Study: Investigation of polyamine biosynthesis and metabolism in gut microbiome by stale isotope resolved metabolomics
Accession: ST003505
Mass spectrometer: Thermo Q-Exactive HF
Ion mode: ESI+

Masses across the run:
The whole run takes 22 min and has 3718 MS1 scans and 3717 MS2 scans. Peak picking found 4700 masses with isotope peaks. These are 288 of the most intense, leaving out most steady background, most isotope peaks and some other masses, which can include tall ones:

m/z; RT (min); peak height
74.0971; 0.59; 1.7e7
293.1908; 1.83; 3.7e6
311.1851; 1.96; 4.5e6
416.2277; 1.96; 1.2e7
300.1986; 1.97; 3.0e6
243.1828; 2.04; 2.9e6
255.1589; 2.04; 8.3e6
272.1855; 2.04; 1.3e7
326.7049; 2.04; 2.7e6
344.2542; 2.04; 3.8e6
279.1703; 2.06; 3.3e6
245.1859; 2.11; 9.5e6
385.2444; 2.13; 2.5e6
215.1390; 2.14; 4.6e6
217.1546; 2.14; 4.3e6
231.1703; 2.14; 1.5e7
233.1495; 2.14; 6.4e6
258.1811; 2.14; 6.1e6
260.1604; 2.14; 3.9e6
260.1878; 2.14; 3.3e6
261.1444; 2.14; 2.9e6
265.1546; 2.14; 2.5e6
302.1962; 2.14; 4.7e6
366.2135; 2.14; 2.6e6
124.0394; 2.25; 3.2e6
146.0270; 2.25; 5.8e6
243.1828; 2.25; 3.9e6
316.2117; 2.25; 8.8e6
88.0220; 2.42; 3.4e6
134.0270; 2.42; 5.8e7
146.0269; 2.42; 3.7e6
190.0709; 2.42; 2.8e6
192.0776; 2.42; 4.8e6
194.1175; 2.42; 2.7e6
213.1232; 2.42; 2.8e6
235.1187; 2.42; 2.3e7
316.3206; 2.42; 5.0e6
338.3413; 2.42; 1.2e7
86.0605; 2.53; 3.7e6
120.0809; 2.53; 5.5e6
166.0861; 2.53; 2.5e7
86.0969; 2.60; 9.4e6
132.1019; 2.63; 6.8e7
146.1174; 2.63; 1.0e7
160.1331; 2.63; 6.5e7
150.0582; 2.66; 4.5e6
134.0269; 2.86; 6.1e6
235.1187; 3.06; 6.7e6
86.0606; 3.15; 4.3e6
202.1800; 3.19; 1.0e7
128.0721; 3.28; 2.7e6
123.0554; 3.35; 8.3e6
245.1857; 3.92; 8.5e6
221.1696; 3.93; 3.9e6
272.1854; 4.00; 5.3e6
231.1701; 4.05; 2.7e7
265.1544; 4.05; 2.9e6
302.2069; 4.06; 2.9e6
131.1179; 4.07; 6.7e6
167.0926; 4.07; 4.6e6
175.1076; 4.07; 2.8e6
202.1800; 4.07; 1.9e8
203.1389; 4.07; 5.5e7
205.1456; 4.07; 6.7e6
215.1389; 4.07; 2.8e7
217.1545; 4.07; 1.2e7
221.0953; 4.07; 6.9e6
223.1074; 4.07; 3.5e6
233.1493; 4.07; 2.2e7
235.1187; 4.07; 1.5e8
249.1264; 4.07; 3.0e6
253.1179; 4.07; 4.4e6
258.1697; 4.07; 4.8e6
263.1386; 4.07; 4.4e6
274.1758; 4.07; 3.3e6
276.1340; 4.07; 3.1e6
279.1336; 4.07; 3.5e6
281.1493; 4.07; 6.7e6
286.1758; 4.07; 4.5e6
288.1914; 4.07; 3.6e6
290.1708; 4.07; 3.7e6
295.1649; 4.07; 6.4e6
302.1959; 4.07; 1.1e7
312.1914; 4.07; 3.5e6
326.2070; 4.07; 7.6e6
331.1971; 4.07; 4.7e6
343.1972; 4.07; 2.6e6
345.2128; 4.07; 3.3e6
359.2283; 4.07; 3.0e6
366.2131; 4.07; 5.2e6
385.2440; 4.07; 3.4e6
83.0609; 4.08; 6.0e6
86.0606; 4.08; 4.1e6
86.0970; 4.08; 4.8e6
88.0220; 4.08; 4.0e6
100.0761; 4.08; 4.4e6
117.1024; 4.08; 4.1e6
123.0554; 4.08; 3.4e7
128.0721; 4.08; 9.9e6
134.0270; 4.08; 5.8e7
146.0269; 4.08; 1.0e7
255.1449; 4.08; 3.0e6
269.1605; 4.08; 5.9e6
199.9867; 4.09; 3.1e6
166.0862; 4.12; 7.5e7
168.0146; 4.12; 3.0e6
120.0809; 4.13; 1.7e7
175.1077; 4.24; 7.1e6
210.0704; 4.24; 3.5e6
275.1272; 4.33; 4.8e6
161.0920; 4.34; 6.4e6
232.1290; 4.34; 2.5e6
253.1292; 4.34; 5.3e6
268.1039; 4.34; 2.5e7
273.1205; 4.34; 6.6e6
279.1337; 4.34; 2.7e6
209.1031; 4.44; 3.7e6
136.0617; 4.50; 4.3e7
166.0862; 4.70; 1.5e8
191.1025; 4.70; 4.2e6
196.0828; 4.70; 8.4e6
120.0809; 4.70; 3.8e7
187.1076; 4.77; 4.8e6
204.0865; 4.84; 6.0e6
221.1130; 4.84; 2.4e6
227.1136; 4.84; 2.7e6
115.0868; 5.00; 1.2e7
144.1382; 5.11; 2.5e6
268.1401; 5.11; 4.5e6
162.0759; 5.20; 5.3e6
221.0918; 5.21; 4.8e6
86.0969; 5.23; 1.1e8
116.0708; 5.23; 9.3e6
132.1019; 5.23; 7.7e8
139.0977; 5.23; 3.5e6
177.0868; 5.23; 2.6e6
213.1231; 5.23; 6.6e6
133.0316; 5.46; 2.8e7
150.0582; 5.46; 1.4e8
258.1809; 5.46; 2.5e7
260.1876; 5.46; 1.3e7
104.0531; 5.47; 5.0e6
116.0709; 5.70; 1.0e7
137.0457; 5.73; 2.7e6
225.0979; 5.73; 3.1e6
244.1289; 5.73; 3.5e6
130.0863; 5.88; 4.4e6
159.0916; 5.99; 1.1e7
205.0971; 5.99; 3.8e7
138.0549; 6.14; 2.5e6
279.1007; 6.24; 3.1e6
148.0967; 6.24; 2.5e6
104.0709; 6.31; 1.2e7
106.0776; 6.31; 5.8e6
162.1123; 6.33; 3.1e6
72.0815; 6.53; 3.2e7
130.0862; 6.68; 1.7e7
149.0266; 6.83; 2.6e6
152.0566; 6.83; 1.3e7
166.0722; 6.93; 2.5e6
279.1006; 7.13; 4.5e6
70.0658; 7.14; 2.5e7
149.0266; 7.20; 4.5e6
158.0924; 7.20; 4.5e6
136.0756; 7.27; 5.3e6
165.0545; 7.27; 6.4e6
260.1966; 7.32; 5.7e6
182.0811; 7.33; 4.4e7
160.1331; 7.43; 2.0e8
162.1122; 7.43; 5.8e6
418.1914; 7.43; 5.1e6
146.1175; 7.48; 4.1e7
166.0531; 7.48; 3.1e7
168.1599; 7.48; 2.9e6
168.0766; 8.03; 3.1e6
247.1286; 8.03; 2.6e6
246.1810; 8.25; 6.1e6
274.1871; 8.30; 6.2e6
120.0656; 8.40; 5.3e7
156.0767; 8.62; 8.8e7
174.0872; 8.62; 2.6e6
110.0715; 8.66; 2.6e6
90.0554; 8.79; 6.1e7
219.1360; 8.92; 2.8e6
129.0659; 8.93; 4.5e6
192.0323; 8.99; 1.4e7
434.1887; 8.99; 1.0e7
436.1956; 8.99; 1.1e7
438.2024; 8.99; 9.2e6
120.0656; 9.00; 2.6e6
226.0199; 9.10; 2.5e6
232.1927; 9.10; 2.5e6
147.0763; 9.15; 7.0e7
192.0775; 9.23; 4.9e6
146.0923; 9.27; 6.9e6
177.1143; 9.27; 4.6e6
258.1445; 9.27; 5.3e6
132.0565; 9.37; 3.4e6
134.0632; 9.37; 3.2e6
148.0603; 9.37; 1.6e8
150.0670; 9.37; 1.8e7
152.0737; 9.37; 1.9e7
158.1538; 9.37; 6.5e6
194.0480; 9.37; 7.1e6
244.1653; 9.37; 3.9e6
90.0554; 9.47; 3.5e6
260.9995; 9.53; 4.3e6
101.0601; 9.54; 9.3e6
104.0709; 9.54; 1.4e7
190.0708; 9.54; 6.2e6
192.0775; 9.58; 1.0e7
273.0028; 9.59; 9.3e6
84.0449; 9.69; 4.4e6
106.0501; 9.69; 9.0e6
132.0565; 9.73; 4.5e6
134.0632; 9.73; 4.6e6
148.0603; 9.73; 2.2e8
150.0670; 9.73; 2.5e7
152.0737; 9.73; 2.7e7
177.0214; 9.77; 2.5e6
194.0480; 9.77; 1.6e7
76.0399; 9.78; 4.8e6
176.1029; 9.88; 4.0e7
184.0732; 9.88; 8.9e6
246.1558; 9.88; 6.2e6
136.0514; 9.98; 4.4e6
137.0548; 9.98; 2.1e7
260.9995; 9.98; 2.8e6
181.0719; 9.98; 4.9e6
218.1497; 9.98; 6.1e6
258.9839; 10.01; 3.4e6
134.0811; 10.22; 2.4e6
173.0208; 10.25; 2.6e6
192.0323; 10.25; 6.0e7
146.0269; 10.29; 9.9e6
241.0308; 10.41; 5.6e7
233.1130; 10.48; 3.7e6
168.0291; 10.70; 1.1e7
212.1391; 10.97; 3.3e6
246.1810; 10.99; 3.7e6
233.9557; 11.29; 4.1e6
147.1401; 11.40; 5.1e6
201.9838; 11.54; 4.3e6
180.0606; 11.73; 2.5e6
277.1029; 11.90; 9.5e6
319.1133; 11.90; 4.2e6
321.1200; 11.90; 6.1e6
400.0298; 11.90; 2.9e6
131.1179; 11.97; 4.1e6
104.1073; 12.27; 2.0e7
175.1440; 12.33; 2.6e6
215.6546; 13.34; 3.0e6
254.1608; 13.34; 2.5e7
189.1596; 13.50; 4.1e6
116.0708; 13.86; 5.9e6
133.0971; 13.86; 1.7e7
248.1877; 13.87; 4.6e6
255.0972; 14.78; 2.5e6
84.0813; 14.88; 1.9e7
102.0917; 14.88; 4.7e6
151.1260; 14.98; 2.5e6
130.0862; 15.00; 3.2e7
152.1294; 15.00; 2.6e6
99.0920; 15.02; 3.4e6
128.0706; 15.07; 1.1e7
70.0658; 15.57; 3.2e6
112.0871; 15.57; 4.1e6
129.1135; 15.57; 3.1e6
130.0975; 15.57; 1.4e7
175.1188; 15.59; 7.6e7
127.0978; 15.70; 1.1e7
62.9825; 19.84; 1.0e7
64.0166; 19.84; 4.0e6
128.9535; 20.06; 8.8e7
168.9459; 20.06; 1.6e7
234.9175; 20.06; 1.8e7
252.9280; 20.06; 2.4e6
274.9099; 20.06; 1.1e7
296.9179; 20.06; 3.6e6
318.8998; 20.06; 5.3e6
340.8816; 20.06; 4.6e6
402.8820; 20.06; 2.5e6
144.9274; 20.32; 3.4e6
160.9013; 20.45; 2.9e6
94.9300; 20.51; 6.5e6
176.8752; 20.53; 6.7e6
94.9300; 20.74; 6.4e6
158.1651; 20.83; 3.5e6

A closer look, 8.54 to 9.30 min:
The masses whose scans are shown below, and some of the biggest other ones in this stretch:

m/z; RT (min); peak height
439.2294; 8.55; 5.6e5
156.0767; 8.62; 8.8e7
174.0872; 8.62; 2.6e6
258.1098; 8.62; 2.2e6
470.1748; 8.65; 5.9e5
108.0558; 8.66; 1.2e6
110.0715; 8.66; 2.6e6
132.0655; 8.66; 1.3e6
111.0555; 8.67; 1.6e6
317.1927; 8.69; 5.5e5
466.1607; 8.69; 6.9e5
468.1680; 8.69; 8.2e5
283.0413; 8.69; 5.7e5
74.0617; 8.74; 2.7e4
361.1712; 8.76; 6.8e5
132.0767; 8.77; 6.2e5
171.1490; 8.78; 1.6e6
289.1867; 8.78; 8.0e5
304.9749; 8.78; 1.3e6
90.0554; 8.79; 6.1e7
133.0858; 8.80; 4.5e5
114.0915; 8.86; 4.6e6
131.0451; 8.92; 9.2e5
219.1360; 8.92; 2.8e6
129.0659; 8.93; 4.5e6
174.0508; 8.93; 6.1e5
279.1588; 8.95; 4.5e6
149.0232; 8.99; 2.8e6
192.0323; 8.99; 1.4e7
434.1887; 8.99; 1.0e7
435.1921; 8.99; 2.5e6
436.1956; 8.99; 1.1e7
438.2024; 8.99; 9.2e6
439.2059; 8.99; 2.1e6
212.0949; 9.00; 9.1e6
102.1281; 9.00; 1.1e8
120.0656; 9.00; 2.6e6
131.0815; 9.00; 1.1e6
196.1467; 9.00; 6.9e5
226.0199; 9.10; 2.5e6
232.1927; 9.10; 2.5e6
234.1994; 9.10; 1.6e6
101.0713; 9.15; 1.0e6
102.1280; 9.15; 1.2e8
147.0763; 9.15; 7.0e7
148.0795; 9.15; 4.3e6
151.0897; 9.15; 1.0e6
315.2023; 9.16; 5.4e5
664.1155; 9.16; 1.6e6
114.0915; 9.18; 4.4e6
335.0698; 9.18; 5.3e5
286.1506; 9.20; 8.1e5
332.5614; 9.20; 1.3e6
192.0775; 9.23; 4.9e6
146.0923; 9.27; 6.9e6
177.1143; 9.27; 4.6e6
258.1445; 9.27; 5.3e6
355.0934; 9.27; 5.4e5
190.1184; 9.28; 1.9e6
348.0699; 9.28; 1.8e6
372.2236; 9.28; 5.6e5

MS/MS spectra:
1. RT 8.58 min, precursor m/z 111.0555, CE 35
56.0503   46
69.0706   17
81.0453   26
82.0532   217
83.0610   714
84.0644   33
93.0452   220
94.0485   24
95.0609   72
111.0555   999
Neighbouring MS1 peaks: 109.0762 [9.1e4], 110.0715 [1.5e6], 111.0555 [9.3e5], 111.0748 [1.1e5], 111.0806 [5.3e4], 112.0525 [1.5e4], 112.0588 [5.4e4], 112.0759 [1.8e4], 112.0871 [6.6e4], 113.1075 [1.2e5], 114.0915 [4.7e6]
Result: [M+H]+ of C5H6N2O, probably Imidazole-4-acetaldehyde, O=CCc1c[nH]cn1. (p = 0.71). Likely class: Azoles.
Candidates for C5H6N2O [M+H]+, with the chance of each:
- 0.71 Imidazole-4-acetaldehyde, O=CCc1c[nH]cn1
- 0.29 other
Assigned peaks:
- 111.0555 = C5H7N2O+ (precursor)
- 93.0452 = C5H5N2+ (H2O lost)
- 83.0610 = C4H7N2+ (CO lost)
- 56.0503 = C3H6N+ (C2HNO lost)

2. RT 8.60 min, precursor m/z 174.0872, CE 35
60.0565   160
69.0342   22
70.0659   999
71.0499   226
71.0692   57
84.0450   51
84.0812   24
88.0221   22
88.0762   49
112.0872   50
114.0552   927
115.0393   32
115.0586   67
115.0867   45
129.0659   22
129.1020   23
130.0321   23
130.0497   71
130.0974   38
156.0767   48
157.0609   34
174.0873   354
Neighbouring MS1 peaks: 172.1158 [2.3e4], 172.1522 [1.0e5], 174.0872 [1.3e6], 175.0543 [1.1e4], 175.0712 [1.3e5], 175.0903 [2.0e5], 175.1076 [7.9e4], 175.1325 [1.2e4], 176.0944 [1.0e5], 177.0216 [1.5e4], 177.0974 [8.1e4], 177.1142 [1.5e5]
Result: Ion formula probably C6H12N3O3+. (p = 0.83).
Candidates for C6H11N3O3 [M+H]+, with the chance of each:
- 0.29 2-oxoarginine, N=C(N)NCCCC(=O)C(=O)O
- 0.71 other
Assigned peaks:
- 174.0873 = C6H12N3O3+ (precursor)
- 156.0767 = C6H10N3O2+ (H2O lost)
- 130.0497 = C5H8NO3+ (CH4N2 lost)
- 115.0867 = C5H11N2O+ (CHNO2 lost)
- 114.0552 = C5H8NO2+ (CH4N2O lost)
- 112.0872 = C5H10N3+ (CH2O3 lost)
- 88.0762 = C4H10NO+ (C2H2N2O2 lost)
- 84.0450 = C4H6NO+ (C2H6N2O2 lost)
- 71.0499 = C4H7O+ (C2H5N3O2 lost)
- 70.0659 = C4H8N+ (C2H4N2O3 lost)

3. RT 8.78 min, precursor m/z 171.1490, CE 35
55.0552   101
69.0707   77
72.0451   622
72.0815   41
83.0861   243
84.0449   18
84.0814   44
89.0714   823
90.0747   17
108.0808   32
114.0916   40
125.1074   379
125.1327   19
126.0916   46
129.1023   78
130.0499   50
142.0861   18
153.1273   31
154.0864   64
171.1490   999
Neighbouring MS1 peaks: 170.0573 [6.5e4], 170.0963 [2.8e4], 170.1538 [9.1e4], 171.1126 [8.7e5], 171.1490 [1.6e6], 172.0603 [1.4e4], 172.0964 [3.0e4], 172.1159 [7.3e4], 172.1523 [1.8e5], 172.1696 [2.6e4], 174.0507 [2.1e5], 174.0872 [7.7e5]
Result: [M+H]+ of C9H18N2O; a weak lead is 3-Cyclohexyl-1,1-dimethylurea, CN(C)C(=O)NC1CCCCC1 or something close to it. (p = 0.55).
Candidates for C9H18N2O [M+H]+, with the chance of each:
- 0.31 3-Cyclohexyl-1,1-dimethylurea, CN(C)C(=O)NC1CCCCC1
- 0.69 other
Assigned peaks:
- 171.1490 = C9H19N2O+ (precursor)
- 129.1023 = C6H13N2O+ (C3H6 lost)
- 126.0916 = C7H12NO+ (C2H7N lost)
- 125.1074 = C7H13N2+ (C2H6O lost)
- 114.0916 = C6H12NO+ (C3H7N lost)
- 89.0714 = C3H9N2O+ (C6H10 lost)
- 84.0814 = C5H10N+ (C4H9NO lost)
- 83.0861 = C6H11+ (C3H8N2O lost)
- 72.0815 = C4H10N+ (C5H9NO lost)
- 72.0451 = C3H6NO+ (C6H13N lost)
- 69.0707 = C5H9+ (C4H10N2O lost)
- 55.0552 = C4H7+ (C5H12N2O lost)

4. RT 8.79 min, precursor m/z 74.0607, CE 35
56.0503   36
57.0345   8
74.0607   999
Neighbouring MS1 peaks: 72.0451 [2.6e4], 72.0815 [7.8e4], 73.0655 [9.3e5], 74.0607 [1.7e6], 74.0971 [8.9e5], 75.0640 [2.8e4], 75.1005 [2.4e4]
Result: Ion formula probably C3H8NO+. (p = 0.89).
Candidates for C3H7NO [M+H]+, with the chance of each:
- 0.15 2-aminoprop-2-en-1-ol, C=C(N)CO
- 0.11 N-Methylacetamide, CNC(C)=O
- 0.09 Propanamide, CCC(N)=O
- 0.08 3-aminoprop-2-en-1-ol, NC=CCO
- 0.07 Aminoacetone, CC(=O)CN
- 0.50 other
Assigned peaks:
- 74.0607 = C3H8NO+ (precursor)
- 57.0345 = C3H5O+ (NH3 lost)
- 56.0503 = C3H6N+ (H2O lost)

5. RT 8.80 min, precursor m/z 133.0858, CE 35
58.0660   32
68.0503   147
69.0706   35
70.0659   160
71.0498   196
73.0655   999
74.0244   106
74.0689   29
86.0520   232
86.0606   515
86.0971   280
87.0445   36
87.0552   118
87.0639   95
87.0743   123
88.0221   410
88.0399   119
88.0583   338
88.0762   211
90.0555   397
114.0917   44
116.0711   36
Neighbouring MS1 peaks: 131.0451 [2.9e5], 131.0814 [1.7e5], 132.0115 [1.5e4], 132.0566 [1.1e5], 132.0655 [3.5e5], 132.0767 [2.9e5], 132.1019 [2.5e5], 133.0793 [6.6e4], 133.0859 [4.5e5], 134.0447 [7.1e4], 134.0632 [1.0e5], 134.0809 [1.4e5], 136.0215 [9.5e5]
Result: Precursor loses C2H4O2 to 73.0655. Small ions: 90.0555 C3H8NO2+, 88.0762 C4H10NO+, 88.0399 C3H6NO2+, 87.0552 C3H7N2O+, 86.0606 C4H8NO+, 71.0498 C4H7O+. No confident formula. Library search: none.

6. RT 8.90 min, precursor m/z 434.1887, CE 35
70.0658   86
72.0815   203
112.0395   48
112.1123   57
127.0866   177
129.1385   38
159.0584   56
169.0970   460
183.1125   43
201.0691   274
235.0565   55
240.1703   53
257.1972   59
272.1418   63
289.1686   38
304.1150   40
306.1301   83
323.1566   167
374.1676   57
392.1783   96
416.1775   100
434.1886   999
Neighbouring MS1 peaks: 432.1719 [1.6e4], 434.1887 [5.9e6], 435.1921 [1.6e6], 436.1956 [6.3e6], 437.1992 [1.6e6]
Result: C17H32N5O4S2+; most likely C17H31N5O4S2 as [M+H]+. No structure assigned. (p = 0.87). Likely class: Carboxylic acids and derivatives.
Assigned peaks:
- 434.1886 = C17H32N5O4S2+ (precursor)
- 304.1150 = C12H22N3O2S2+ (C5H10N2O2 lost)
- 257.1972 = C12H25N4O2+ (C5H7NO2S2 lost)
- 201.0691 = C8H13N2O2S+
- 183.1125 = C9H15N2O2+
- 169.0970 = C8H13N2O2+
- 159.0584 = C6H11N2OS+
- 129.1385 = C7H17N2+
- 127.0866 = C6H11N2O+
- 112.1123 = C7H14N+
- 112.0395 = C5H6NO2+
- 72.0815 = C4H10N+
- 70.0658 = C4H8N+

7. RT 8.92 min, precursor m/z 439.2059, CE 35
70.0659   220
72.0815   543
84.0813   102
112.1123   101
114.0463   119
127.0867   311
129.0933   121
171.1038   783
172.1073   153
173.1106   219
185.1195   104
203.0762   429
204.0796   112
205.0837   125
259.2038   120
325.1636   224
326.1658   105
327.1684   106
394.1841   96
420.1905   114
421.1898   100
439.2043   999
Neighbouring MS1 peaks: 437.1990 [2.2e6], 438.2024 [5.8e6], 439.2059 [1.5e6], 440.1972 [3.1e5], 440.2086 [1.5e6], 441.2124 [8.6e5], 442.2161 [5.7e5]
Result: Small ions: 127.0867 C6H11N2O+, 112.1123 C7H14N+, 84.0813 C5H10N+. No confident formula. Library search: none.

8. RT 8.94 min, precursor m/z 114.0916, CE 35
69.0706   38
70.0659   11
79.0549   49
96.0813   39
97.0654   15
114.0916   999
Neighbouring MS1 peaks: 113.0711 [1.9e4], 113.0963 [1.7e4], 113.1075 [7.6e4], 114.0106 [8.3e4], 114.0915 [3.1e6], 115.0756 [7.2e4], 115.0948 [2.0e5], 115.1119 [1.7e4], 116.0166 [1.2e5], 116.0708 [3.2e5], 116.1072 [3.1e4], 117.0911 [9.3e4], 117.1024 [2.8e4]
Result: [M+H]+ of C6H11NO, probably Caprolactam, OC1=NCCCCC1. (p = 0.71).
Candidates for C6H11NO [M+H]+, with the chance of each:
- 0.71 Caprolactam, OC1=NCCCCC1
- 0.29 other
Assigned peaks:
- 114.0916 = C6H12NO+ (precursor)
- 97.0654 = C6H9O+ (NH3 lost)
- 96.0813 = C6H10N+ (H2O lost)
- 79.0549 = C6H7+ (H2O + NH3 lost)
- 70.0659 = C4H8N+ (C2H4O lost)
- 69.0706 = C5H9+ (CH3NO lost)

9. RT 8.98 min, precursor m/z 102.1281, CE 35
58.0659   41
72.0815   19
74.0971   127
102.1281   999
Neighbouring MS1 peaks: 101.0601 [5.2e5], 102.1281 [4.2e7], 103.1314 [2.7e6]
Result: [M+H]+ of C6H15N, probably Triethylamine, CCN(CC)CC. (p = 0.77). Likely class: Organonitrogen compounds.
Candidates for C6H15N [M+H]+, with the chance of each:
- 0.77 Triethylamine, CCN(CC)CC
- 0.23 other
Assigned peaks:
- 102.1281 = C6H16N+ (precursor)
- 74.0971 = C4H12N+ (C2H4 lost)
- 72.0815 = C4H10N+ (C2H6 lost)
- 58.0659 = C3H8N+ (C3H8 lost)

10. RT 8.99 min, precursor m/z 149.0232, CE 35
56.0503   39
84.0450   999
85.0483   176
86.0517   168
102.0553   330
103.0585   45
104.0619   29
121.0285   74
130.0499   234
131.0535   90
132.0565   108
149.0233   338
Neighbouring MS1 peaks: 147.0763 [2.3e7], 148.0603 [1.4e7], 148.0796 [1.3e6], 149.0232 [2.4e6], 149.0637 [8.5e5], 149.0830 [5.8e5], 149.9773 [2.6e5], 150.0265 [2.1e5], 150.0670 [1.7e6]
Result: Ion formula probably C8H5O3+. Possibly formed in the source. Much of the strong signal is not assigned to this ion.

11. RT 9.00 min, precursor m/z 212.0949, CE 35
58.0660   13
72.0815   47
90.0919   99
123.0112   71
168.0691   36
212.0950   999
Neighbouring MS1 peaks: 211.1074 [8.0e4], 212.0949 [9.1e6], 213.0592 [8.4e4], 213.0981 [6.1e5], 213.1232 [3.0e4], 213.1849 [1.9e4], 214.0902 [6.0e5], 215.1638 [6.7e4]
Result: The ion is C7H18NO4S+. (p = 1.00).
Assigned peaks:
- 212.0950 = C7H18NO4S+ (precursor)
- 168.0691 = C5H14NO3S+ (C2H4O lost)
- 123.0112 = C3H7O3S+ (C4H11NO lost)
- 90.0919 = C4H12NO+ (C3H6O3S lost)
- 72.0815 = C4H10N+ (C3H8O4S lost)
- 58.0660 = C3H8N+ (C4H10O4S lost)

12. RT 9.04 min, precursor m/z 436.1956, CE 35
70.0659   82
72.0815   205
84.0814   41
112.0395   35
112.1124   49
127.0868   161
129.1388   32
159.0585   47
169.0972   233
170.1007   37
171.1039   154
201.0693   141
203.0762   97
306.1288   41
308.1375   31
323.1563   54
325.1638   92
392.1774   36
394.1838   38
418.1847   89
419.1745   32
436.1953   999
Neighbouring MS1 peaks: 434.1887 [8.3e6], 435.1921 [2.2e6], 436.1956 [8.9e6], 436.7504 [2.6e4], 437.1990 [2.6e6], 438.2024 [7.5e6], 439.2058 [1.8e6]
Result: Ion formula probably C17H32N5O4S2+. What was isolated is the M+2 isotope of that ion. (p = 0.64)

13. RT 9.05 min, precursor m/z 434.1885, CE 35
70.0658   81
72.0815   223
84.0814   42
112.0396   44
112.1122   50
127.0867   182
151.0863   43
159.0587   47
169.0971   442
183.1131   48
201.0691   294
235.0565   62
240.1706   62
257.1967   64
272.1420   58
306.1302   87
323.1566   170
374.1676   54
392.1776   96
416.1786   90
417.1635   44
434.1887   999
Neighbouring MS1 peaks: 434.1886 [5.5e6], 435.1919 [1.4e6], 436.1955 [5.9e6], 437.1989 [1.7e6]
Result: C17H32N5O4S2+; most likely C17H31N5O4S2 as [M+H]+. No structure assigned. (p = 0.87).
Assigned peaks:
- 434.1887 = C17H32N5O4S2+ (precursor)
- 417.1635 = C17H29N4O4S2+ (NH3 lost)
- 416.1786 = C17H30N5O3S2+ (H2O lost)
- 240.1706 = C12H22N3O2+ (C5H10N2O2S2 lost)
- 201.0691 = C8H13N2O2S+
- 183.1131 = C9H15N2O2+
- 169.0971 = C8H13N2O2+
- 159.0587 = C6H11N2OS+
- 151.0863 = C8H11N2O+
- 127.0867 = C6H11N2O+
- 112.1122 = C7H14N+
- 112.0396 = C5H6NO2+
- 84.0814 = C5H10N+
- 72.0815 = C4H10N+
- 70.0658 = C4H8N+

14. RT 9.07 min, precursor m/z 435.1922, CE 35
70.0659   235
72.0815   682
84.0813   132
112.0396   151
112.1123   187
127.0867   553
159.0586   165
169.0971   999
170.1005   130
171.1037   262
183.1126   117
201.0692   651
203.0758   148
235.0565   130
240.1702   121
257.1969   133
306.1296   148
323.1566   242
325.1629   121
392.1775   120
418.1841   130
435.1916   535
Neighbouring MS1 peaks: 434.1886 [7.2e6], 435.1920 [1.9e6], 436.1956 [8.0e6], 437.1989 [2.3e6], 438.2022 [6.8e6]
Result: C17H32N5O4S2+; most likely C17H31N5O4S2 as [M+H]+. No structure assigned. What was isolated is the M+1 isotope of that ion. (p = 0.81)

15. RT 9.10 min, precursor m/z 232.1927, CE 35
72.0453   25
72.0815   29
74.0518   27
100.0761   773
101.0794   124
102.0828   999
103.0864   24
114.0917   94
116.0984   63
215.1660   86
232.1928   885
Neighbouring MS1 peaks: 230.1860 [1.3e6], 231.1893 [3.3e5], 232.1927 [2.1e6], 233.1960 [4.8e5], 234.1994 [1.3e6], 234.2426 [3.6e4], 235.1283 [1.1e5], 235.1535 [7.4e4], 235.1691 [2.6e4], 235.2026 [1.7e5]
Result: Small ions: 114.0917 C6H12NO+, 100.0761 C5H10NO+. No confident formula. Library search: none.

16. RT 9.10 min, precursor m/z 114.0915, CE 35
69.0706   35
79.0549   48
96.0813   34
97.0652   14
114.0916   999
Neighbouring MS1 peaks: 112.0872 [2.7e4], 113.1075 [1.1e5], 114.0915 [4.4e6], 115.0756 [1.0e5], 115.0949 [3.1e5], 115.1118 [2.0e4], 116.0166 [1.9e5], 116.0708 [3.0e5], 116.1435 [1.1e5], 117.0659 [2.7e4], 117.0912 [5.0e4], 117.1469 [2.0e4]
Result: [M+H]+ of C6H11NO, probably Caprolactam, OC1=NCCCCC1. (p = 0.72).
Candidates for C6H11NO [M+H]+, with the chance of each:
- 0.72 Caprolactam, OC1=NCCCCC1
- 0.28 other
Assigned peaks:
- 114.0916 = C6H12NO+ (precursor)
- 97.0652 = C6H9O+ (NH3 lost)
- 96.0813 = C6H10N+ (H2O lost)
- 79.0549 = C6H7+ (H2O + NH3 lost)
- 69.0706 = C5H9+ (CH3NO lost)

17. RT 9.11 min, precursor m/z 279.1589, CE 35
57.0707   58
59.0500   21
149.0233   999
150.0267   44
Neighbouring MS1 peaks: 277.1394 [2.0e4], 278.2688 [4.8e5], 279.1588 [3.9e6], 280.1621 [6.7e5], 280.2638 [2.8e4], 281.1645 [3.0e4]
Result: [M+H]+ of C16H22O4; a weak lead is Dibutyl phthalate, CCCCOC(=O)c1ccccc1C(=O)OCCCC or something close to it. (p = 0.55).
Assigned peaks:
- 149.0233 = C8H5O3+ (C8H18O lost)
- 57.0707 = C4H9+

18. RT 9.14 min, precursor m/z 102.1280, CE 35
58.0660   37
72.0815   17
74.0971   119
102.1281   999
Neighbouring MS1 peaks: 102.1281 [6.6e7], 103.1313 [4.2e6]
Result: [M+H]+ of C6H15N, probably Triethylamine, CCN(CC)CC. (p = 0.77).
Candidates for C6H15N [M+H]+, with the chance of each:
- 0.77 Triethylamine, CCN(CC)CC
- 0.23 other
Assigned peaks:
- 102.1281 = C6H16N+ (precursor)
- 74.0971 = C4H12N+ (C2H4 lost)
- 72.0815 = C4H10N+ (C2H6 lost)
- 58.0660 = C3H8N+ (C3H8 lost)

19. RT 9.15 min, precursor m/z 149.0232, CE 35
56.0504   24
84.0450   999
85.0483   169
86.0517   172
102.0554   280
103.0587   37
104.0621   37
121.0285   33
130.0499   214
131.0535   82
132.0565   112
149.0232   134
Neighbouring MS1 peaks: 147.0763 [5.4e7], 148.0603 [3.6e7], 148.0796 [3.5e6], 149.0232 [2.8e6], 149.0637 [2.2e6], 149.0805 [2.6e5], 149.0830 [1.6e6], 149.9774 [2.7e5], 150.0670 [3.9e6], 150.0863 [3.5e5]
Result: Ion formula probably C8H5O3+. Possibly formed in the source. Much of the strong signal is not assigned to this ion. The spectrum may be mixed.

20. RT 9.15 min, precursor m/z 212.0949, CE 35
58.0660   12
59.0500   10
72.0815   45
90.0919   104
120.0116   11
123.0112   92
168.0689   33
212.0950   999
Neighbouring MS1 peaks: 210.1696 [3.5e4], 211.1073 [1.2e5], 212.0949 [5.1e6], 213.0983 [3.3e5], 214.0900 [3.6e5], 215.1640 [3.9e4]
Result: The ion is C7H18NO4S+. (p = 1.00). Likely class: Organic sulfonic acids and derivatives.
Assigned peaks:
- 212.0950 = C7H18NO4S+ (precursor)
- 168.0689 = C5H14NO3S+ (C2H4O lost)
- 123.0112 = C3H7O3S+ (C4H11NO lost)
- 90.0919 = C4H12NO+ (C3H6O3S lost)
- 72.0815 = C4H10N+ (C3H8O4S lost)
- 59.0500 = C3H7O+ (C4H11NO3S lost)
- 58.0660 = C3H8N+ (C4H10O4S lost)

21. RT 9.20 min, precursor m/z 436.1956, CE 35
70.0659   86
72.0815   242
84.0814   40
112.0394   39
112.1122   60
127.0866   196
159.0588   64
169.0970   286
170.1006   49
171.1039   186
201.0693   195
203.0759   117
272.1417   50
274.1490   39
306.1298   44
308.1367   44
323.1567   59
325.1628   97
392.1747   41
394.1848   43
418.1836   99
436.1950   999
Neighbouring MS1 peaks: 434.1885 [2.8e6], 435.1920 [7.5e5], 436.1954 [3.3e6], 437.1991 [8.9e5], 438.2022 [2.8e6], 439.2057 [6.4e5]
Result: Ion formula probably C17H32N5O4S2+. What was isolated is the M+2 isotope of that ion. (p = 0.70)

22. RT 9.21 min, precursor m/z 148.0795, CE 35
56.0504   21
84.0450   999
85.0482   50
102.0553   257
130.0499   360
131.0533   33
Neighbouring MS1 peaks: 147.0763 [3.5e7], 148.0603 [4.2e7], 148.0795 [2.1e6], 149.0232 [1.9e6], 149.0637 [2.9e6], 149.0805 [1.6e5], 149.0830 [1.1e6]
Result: [M+H]+ of C5H10N2O3, probably Glutamine, NC(=O)CCC(N)C(=O)O. (p = 0.85) Likely class: Carboxylic acids and derivatives. What was isolated is the M+1 isotope of that ion. The spectrum may be mixed.

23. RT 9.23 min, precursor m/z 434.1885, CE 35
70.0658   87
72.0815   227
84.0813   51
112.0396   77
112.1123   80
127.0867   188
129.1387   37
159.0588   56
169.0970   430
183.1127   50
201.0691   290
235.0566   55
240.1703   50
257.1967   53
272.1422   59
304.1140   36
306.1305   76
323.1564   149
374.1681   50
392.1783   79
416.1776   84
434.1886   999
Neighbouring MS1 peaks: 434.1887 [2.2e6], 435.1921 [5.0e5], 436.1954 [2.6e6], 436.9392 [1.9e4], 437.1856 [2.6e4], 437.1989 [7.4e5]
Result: C17H32N5O4S2+; most likely C17H31N5O4S2 as [M+H]+. No structure assigned. (p = 0.87).
Assigned peaks:
- 434.1886 = C17H32N5O4S2+ (precursor)
- 374.1681 = C15H28N5O2S2+ (C2H4O2 lost)
- 306.1305 = C12H24N3O2S2+ (C5H8N2O2 lost)
- 201.0691 = C8H13N2O2S+
- 183.1127 = C9H15N2O2+
- 169.0970 = C8H13N2O2+
- 159.0588 = C6H11N2OS+
- 129.1387 = C7H17N2+
- 127.0867 = C6H11N2O+
- 112.1123 = C7H14N+
- 112.0396 = C5H6NO2+
- 84.0813 = C5H10N+
- 72.0815 = C4H10N+
- 70.0658 = C4H8N+

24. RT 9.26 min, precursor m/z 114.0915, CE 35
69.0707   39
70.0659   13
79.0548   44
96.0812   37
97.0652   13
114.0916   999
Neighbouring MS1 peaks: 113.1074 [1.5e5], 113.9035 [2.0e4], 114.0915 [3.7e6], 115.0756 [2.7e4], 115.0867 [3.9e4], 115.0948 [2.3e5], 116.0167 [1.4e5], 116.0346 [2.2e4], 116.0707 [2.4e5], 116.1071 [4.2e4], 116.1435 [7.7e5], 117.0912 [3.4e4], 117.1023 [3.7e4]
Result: [M+H]+ of C6H11NO, probably Caprolactam, OC1=NCCCCC1. (p = 0.71).
Candidates for C6H11NO [M+H]+, with the chance of each:
- 0.71 Caprolactam, OC1=NCCCCC1
- 0.29 other
Assigned peaks:
- 114.0916 = C6H12NO+ (precursor)
- 97.0652 = C6H9O+ (NH3 lost)
- 96.0812 = C6H10N+ (H2O lost)
- 79.0548 = C6H7+ (H2O + NH3 lost)
- 70.0659 = C4H8N+ (C2H4O lost)
- 69.0707 = C5H9+ (CH3NO lost)

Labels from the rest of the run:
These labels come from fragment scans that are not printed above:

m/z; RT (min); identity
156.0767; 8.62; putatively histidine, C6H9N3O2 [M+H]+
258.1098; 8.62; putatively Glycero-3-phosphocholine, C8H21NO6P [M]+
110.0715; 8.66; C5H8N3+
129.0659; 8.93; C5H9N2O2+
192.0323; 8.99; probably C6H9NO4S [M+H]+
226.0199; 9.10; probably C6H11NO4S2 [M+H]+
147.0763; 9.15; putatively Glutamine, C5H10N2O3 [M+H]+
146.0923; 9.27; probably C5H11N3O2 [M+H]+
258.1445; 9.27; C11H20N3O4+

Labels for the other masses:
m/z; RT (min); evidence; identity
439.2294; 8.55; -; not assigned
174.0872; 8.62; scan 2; tentatively C6H12N3O3+
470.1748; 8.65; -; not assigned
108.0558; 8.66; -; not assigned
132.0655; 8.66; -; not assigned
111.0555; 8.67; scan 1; likely Imidazole-4-acetaldehyde, C5H6N2O [M+H]+
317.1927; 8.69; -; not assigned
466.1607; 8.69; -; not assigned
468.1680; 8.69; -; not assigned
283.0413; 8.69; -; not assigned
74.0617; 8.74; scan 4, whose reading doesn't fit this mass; not assigned
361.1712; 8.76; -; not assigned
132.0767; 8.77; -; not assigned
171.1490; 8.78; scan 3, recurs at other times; tentatively 3-Cyclohexyl-1,1-dimethylurea or an isomer, C9H18N2O [M+H]+ (perhaps background, or a peak's tail)
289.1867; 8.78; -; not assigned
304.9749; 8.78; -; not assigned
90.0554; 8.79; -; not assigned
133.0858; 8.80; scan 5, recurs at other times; not assigned (perhaps background, or a peak's tail)
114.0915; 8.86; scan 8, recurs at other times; likely Caprolactam, C6H11NO [M+H]+, usually a lab contaminant (perhaps background, or a peak's tail)
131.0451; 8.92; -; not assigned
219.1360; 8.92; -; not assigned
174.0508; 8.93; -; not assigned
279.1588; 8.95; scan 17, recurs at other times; tentatively Dibutyl phthalate or an isomer, C16H22O4 [M+H]+, usually a lab contaminant (perhaps background, or a peak's tail)
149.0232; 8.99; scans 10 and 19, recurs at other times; tentatively C8H5O3+ (the spectrum may be mixed) (perhaps background, or a peak's tail)
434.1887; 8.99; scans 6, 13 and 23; probably C17H31N5O4S2 [M+H]+
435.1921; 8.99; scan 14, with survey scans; probably an isotope peak of 434.1887
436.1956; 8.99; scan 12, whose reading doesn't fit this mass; not assigned
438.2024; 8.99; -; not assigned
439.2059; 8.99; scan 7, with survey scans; probably an isotope peak of 438.2024
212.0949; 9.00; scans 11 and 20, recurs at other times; C7H18NO4S+ (perhaps background, or a peak's tail)
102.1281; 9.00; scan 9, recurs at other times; likely Triethylamine, C6H15N [M+H]+, usually a lab contaminant (perhaps background, or a peak's tail)
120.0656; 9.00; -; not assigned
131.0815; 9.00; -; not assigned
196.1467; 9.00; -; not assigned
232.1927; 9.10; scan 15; not assigned
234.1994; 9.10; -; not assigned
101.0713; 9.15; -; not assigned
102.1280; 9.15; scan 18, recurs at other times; likely Triethylamine, C6H15N [M+H]+, usually a lab contaminant (perhaps background, or a peak's tail)
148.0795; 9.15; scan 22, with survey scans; probably an isotope peak of 147.0763
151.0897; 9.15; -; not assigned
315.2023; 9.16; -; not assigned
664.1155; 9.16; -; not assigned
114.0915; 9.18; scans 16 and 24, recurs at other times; likely Caprolactam, C6H11NO [M+H]+, usually a lab contaminant (perhaps background, or a peak's tail)
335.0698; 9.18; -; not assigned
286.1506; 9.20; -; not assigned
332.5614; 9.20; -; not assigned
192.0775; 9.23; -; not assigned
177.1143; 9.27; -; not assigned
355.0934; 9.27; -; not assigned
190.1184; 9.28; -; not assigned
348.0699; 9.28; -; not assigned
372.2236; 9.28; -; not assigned